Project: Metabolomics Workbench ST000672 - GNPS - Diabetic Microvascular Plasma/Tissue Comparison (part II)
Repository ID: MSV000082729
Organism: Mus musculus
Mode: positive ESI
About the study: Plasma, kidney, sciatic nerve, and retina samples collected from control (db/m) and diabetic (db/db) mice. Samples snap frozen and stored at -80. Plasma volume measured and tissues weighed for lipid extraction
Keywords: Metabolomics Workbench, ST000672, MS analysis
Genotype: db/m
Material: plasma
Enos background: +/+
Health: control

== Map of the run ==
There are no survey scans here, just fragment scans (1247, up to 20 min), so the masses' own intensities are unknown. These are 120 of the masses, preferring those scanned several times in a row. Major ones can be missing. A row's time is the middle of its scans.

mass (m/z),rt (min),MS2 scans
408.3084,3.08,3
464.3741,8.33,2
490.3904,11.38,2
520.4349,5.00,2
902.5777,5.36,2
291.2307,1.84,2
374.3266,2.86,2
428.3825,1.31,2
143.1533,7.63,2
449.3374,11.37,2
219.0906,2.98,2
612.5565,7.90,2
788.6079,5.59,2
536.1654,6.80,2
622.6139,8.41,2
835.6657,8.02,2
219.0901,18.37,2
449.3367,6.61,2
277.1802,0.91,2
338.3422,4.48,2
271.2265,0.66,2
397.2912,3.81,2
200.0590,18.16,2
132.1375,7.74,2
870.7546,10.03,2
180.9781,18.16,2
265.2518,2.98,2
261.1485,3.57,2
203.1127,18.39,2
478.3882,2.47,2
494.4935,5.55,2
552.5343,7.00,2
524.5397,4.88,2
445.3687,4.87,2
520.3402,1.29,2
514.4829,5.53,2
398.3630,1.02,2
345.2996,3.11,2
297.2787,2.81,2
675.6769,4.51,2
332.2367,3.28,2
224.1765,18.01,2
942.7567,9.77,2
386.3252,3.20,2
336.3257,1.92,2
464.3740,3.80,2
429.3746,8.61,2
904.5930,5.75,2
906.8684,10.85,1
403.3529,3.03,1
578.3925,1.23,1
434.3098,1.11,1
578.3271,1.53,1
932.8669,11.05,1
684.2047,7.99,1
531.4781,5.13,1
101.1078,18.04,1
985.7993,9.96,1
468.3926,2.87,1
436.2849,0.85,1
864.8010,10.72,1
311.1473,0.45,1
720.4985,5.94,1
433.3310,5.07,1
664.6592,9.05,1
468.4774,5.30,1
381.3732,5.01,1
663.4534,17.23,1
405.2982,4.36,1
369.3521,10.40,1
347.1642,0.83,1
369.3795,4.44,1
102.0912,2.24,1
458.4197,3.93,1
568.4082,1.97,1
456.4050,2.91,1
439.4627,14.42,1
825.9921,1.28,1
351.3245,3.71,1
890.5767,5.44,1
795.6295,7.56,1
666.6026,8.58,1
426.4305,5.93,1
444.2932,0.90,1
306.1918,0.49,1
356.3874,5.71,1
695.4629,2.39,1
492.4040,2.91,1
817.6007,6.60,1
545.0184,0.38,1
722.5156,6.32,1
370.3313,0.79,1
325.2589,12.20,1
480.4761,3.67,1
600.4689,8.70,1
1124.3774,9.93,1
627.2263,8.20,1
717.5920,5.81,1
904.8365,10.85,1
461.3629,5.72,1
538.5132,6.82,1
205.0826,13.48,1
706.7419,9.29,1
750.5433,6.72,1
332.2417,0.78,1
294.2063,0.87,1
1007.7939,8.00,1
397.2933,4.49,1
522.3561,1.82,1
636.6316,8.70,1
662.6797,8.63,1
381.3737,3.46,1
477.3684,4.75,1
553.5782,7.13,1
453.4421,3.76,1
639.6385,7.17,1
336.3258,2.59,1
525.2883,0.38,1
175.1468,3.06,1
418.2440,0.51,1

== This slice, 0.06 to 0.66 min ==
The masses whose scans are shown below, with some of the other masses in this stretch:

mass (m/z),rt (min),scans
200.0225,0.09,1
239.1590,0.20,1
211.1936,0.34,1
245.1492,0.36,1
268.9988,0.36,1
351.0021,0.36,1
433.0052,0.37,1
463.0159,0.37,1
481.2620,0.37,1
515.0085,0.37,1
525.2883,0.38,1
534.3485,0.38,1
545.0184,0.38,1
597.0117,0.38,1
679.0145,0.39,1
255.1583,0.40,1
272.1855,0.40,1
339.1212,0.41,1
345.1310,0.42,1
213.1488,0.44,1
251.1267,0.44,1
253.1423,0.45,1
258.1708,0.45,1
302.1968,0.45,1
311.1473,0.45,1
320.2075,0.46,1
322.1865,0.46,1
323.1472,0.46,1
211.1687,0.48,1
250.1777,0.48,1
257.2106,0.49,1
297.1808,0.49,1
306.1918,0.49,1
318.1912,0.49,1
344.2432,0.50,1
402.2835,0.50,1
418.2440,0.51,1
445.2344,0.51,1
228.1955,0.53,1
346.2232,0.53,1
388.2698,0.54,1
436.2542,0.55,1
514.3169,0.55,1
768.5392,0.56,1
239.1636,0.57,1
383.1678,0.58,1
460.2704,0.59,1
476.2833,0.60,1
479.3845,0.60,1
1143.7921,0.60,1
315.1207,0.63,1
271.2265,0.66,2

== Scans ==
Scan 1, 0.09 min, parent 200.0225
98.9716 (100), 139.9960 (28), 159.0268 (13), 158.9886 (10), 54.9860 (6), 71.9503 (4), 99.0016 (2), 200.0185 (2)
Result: Likely calcium adduct ion: CaC6H10NO4+. A better scan would help confirm this. Confidence 0.76.

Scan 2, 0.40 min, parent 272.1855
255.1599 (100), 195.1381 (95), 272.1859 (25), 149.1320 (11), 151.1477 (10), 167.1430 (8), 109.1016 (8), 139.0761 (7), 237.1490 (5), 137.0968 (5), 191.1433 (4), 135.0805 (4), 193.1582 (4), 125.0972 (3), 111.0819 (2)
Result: Composition C14H26NO4+; not identified further. Confidence 1.00.
Peak assignments: 272.1859 C14H26NO4+ precursor | 255.1599 C14H23O4+ (loss of NH3) | 237.1490 C14H21O3+ (loss of H2O + NH3) | 195.1381 C12H19O2+ (loss of C2H7NO2) | 191.1433 C13H19O+ | 167.1430 C11H19O+ | 151.1477 C11H19+ | 149.1320 C11H17+ | 139.0761 C8H11O2+ | 137.0968 C9H13O+ | 135.0805 C9H11O+ | 109.1016 C8H13+

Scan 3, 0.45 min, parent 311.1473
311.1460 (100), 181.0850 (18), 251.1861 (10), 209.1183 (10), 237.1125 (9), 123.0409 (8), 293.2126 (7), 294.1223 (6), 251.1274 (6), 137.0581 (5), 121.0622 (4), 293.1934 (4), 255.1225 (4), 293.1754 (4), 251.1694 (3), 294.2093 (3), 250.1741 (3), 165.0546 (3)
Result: Ion formula probably C14H24NaO6+. The call may need more than this one scan. Confidence 0.53.
Peak assignments: 311.1460 C14H24NaO6+ precursor | 251.1274 C12H20NaO4+ (loss of C2H4O2) | 237.1125 C13H17O4+ | 209.1183 C12H17O3+ | 181.0850 C8H14NaO3+ | 165.0546 C9H9O3+ | 137.0581 C6H10NaO2+ | 123.0409 C5H8NaO2+ | 121.0622 C6H10NaO+

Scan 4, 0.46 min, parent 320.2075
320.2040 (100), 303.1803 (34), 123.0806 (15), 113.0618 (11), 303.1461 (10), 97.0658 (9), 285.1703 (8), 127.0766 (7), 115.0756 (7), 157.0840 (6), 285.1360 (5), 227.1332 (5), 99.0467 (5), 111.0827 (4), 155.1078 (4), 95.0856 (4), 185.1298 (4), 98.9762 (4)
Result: Mass differences fit NH3 to 303.1803, H2O + NH3 to 285.1703. Low-mass fragments fit 155.1078 C9H15O2+, 127.0766 C7H11O2+, 97.0658 C6H9O+, 95.0856 C7H11+.

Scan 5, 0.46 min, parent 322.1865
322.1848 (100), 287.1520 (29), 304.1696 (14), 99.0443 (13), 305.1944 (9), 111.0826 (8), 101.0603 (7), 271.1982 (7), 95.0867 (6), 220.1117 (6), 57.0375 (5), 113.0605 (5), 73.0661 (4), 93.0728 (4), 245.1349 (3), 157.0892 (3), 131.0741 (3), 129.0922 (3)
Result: Ion formula probably C14H28NO7+. The call may need more than this one scan. Confidence 0.63.
Peak assignments: 322.1848 C14H28NO7+ precursor | 287.1520 C14H23O6+ (loss of H2O + NH3) | 220.1117 C13H16O3+• | 157.0892 C11H11N+• | 129.0922 C7H13O2+ | 113.0605 C6H9O2+ | 101.0603 C5H9O2+ | 99.0443 C5H7O2+ | 95.0867 C7H11+ | 73.0661 C4H9O+

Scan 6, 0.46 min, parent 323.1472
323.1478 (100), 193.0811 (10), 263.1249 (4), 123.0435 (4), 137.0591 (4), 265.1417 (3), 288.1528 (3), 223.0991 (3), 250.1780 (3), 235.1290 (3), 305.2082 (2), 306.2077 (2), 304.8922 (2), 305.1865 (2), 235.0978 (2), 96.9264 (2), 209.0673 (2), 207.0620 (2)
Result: Ion formula probably C15H24NaO6+. Another ion of the same compound would help confirm this.

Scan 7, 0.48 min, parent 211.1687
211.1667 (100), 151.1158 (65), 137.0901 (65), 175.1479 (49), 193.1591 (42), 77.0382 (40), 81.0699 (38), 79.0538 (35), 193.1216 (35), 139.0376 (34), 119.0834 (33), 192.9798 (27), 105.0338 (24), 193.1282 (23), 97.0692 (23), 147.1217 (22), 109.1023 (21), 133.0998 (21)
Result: Mass differences fit H2O to 193.1591, 2 H2O to 175.1479. Low-mass fragments fit 109.1023 C8H13+, 81.0699 C6H9+.

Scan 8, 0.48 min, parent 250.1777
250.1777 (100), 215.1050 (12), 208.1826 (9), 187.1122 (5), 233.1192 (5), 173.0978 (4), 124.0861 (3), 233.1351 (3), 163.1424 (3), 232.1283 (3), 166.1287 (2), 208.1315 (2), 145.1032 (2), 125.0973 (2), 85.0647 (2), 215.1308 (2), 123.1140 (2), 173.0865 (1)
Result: Ion formula probably C13H25NNaO2+. Another ion of the same compound would help confirm this.

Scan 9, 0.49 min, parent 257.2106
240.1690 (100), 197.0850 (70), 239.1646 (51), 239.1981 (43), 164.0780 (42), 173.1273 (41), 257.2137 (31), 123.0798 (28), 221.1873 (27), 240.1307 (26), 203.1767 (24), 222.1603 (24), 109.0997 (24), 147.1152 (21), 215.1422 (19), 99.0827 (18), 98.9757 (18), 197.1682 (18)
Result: Ion formula probably C15H29O3+. Some main peaks are unassigned, so the spectrum may be mixed.

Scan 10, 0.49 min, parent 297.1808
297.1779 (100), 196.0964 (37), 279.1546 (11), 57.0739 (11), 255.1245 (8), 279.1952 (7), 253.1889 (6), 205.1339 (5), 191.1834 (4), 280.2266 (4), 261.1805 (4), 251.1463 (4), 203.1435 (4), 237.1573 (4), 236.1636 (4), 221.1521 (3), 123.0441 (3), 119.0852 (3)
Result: Ranked ion formulas (unconfirmed): C15H25N2O4+ 0.11.

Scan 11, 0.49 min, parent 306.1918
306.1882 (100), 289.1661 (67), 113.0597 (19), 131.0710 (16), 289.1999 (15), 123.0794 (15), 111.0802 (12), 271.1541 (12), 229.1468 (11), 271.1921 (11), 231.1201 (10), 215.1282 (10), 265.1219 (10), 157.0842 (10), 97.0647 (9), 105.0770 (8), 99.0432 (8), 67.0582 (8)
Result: Mass differences fit NH3 to 289.1661, H2O + NH3 to 271.1541, C3H9NO2 to 215.1282. Ranked ion formulas (unconfirmed): C14H28NO6+ 0.72. If C14H28NO6+: assigned product ions: 289.1661 C14H25O6+, 271.1541 C14H23O5+, 215.1282 C11H19O4+, 131.0710 C6H11O3+, 113.0597 C6H9O2+, 111.0802 C7H11O+, 99.0432 C5H7O2+, 97.0647 C6H9O+.

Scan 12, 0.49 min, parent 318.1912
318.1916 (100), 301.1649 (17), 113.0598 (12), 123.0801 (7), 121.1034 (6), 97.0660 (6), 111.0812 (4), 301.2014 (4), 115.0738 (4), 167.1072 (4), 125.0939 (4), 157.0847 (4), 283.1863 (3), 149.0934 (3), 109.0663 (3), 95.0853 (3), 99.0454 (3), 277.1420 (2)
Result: Mass differences fit NH3 to 301.1649. Low-mass fragments fit 109.0663 C7H9O+, 99.0454 C5H7O2+, 97.0660 C6H9O+.

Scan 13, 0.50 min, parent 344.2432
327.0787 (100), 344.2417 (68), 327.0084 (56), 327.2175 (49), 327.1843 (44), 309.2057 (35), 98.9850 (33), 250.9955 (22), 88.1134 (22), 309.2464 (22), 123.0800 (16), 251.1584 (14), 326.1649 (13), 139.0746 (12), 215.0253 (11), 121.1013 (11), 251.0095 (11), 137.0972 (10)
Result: Mass differences fit NH3 to 327.2175, H2O + NH3 to 309.2057. Low-mass fragments fit 121.1013 C9H13+, 88.1134 C5H14N+.

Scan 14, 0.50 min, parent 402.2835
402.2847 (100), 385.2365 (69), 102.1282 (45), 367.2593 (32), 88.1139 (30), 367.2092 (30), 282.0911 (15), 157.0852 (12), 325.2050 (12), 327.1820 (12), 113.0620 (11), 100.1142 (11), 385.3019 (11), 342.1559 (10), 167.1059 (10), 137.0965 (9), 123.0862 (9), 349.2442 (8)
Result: Low-mass fragments fit 102.1282 C6H16N+.

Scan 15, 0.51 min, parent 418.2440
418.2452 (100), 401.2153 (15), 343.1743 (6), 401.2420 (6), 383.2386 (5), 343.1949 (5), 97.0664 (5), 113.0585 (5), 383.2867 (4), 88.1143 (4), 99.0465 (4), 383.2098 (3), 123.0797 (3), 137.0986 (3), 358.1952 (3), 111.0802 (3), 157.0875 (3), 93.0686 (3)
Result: Composition C20H36NO8+; not identified further. A better scan would help confirm this.

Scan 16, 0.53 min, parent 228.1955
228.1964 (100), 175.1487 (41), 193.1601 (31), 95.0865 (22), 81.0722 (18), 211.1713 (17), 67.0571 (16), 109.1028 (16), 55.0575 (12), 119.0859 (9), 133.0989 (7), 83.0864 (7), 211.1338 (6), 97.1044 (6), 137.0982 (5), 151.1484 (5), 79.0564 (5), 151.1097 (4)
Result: Composition C13H26NO2+; not identified further. Confidence 1.00. Likely class: Fatty Acyls.
Peak assignments: 228.1964 C13H26NO2+ precursor | 211.1713 C13H23O2+ (loss of NH3) | 193.1601 C13H21O+ (loss of H2O + NH3) | 175.1487 C13H19+ (loss of 2 H2O + NH3) | 151.1484 C11H19+ (loss of C2H7NO2) | 119.0859 C9H11+ | 109.1028 C8H13+ | 95.0865 C7H11+ | 83.0864 C6H11+

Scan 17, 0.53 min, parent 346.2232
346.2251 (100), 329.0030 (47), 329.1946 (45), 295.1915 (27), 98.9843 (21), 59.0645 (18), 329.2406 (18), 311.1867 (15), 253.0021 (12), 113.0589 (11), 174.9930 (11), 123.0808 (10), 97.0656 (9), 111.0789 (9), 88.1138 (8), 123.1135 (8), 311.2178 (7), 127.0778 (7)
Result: Ion formula probably C17H32NO6+. The call may need more than this one scan.

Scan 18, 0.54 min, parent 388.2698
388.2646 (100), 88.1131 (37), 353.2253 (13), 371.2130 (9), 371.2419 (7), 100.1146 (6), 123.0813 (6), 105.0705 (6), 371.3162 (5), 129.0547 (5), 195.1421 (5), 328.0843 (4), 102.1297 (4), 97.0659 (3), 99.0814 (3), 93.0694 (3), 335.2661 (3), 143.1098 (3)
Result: Low-mass fragments fit 105.0705 C8H9+, 99.0814 C6H11O+, 97.0659 C6H9O+, 88.1131 C5H14N+.

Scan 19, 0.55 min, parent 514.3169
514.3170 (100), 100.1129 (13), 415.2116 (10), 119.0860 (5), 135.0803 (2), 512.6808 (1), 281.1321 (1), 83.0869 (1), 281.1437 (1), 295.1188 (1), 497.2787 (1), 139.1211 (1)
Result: Low-mass fragments fit 119.0860 C9H11+, 100.1129 C6H14N+, 83.0869 C6H11+. Ranked ion formulas (unconfirmed): C30H44NO6+ 0.48.

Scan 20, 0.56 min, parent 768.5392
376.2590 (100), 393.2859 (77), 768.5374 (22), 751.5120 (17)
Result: Ion formula probably C42H70N7O6+. Another ion of the same compound would help confirm this. Confidence 0.73.
Peak assignments: 768.5374 C42H70N7O6+ precursor | 751.5120 C42H67N6O6+ (loss of NH3)

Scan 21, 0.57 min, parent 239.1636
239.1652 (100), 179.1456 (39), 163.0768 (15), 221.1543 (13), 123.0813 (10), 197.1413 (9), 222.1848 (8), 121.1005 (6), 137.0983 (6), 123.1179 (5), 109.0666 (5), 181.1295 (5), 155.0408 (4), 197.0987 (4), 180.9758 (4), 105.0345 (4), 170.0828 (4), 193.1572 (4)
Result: Ion formula probably C14H23O3+.

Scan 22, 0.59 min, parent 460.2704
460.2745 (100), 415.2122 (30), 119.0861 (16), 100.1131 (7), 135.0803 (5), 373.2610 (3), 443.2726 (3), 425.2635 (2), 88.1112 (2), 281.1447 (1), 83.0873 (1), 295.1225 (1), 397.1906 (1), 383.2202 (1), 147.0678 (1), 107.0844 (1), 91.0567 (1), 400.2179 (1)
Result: Ion formula probably C26H38NO6+. Confidence 0.59.
Peak assignments: 460.2745 C26H38NO6+ precursor | 415.2122 C24H31O6+ (loss of C2H7N) | 135.0803 C9H11O+ | 119.0861 C9H11+ | 100.1131 C6H14N+ | 88.1112 C5H14N+

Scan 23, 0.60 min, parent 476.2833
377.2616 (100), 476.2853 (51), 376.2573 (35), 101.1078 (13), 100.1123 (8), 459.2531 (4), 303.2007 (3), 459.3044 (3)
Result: Low-mass fragments fit 101.1078 C5H13N2+, 100.1123 C6H14N+.

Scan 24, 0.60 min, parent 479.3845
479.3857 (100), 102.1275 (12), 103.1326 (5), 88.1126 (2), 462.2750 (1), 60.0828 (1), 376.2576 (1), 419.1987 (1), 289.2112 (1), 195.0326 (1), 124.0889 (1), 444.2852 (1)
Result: Low-mass fragments fit 102.1275 C6H16N+, 88.1126 C5H14N+.

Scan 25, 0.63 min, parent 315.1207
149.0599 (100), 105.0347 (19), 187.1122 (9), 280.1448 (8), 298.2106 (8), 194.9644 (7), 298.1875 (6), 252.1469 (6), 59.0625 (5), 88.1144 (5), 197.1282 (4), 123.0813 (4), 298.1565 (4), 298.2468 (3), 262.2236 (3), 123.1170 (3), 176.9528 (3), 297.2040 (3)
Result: Ion formula probably C16H20NaO5+. Confidence 0.59.
Structure candidates for C16H20O5 [M+Na]+, most likely first: 40% 2-[2-(2-prop-2-ynoxyethoxy)ethoxy]ethyl benzoate, C#CCOCCOCCOCCOC(=O)c1ccccc1 | 60% not listed
Peak assignments: 187.1122 C13H15O+ | 149.0599 C9H9O2+ | 123.0813 C8H11O+ | 105.0347 C7H5O+

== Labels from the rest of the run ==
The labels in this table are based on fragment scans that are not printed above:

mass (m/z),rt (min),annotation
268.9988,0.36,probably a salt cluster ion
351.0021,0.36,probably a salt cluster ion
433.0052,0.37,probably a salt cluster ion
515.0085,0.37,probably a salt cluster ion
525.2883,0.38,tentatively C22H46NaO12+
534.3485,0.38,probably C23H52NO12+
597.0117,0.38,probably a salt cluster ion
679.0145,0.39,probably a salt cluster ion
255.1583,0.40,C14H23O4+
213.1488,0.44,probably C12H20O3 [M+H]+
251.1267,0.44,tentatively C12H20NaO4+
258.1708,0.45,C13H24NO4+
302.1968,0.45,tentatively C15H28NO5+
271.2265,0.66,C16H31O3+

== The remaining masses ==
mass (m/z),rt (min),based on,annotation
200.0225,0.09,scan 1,probably a calcium adduct ion
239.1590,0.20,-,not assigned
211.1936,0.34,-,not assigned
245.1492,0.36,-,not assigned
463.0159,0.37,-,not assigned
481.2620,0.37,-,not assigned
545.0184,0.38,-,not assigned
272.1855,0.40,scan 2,C14H26NO4+
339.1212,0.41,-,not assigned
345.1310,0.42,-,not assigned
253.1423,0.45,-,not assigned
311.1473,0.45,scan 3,tentatively C14H24NaO6+
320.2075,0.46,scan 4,not assigned
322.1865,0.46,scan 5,tentatively C14H28NO7+
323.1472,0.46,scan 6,tentatively C15H24NaO6+
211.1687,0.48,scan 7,not assigned
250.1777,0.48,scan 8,tentatively C13H25NNaO2+
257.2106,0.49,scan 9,tentatively C15H29O3+ (the spectrum may be mixed)
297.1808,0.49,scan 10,not assigned
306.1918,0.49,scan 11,not assigned
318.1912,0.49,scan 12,not assigned
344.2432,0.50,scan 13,not assigned
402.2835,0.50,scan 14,not assigned
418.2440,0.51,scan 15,probably C20H36NO8+
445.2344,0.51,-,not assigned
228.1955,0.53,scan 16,C13H26NO2+
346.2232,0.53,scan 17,tentatively C17H32NO6+
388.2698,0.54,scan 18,not assigned
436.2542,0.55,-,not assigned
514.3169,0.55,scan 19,not assigned
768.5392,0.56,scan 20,tentatively C42H70N7O6+
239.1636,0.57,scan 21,tentatively C14H23O3+
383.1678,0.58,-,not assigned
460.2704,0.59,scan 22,tentatively C26H38NO6+
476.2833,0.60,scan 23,not assigned
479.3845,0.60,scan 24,not assigned
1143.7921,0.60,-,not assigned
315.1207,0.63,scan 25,tentatively C16H20NaO5+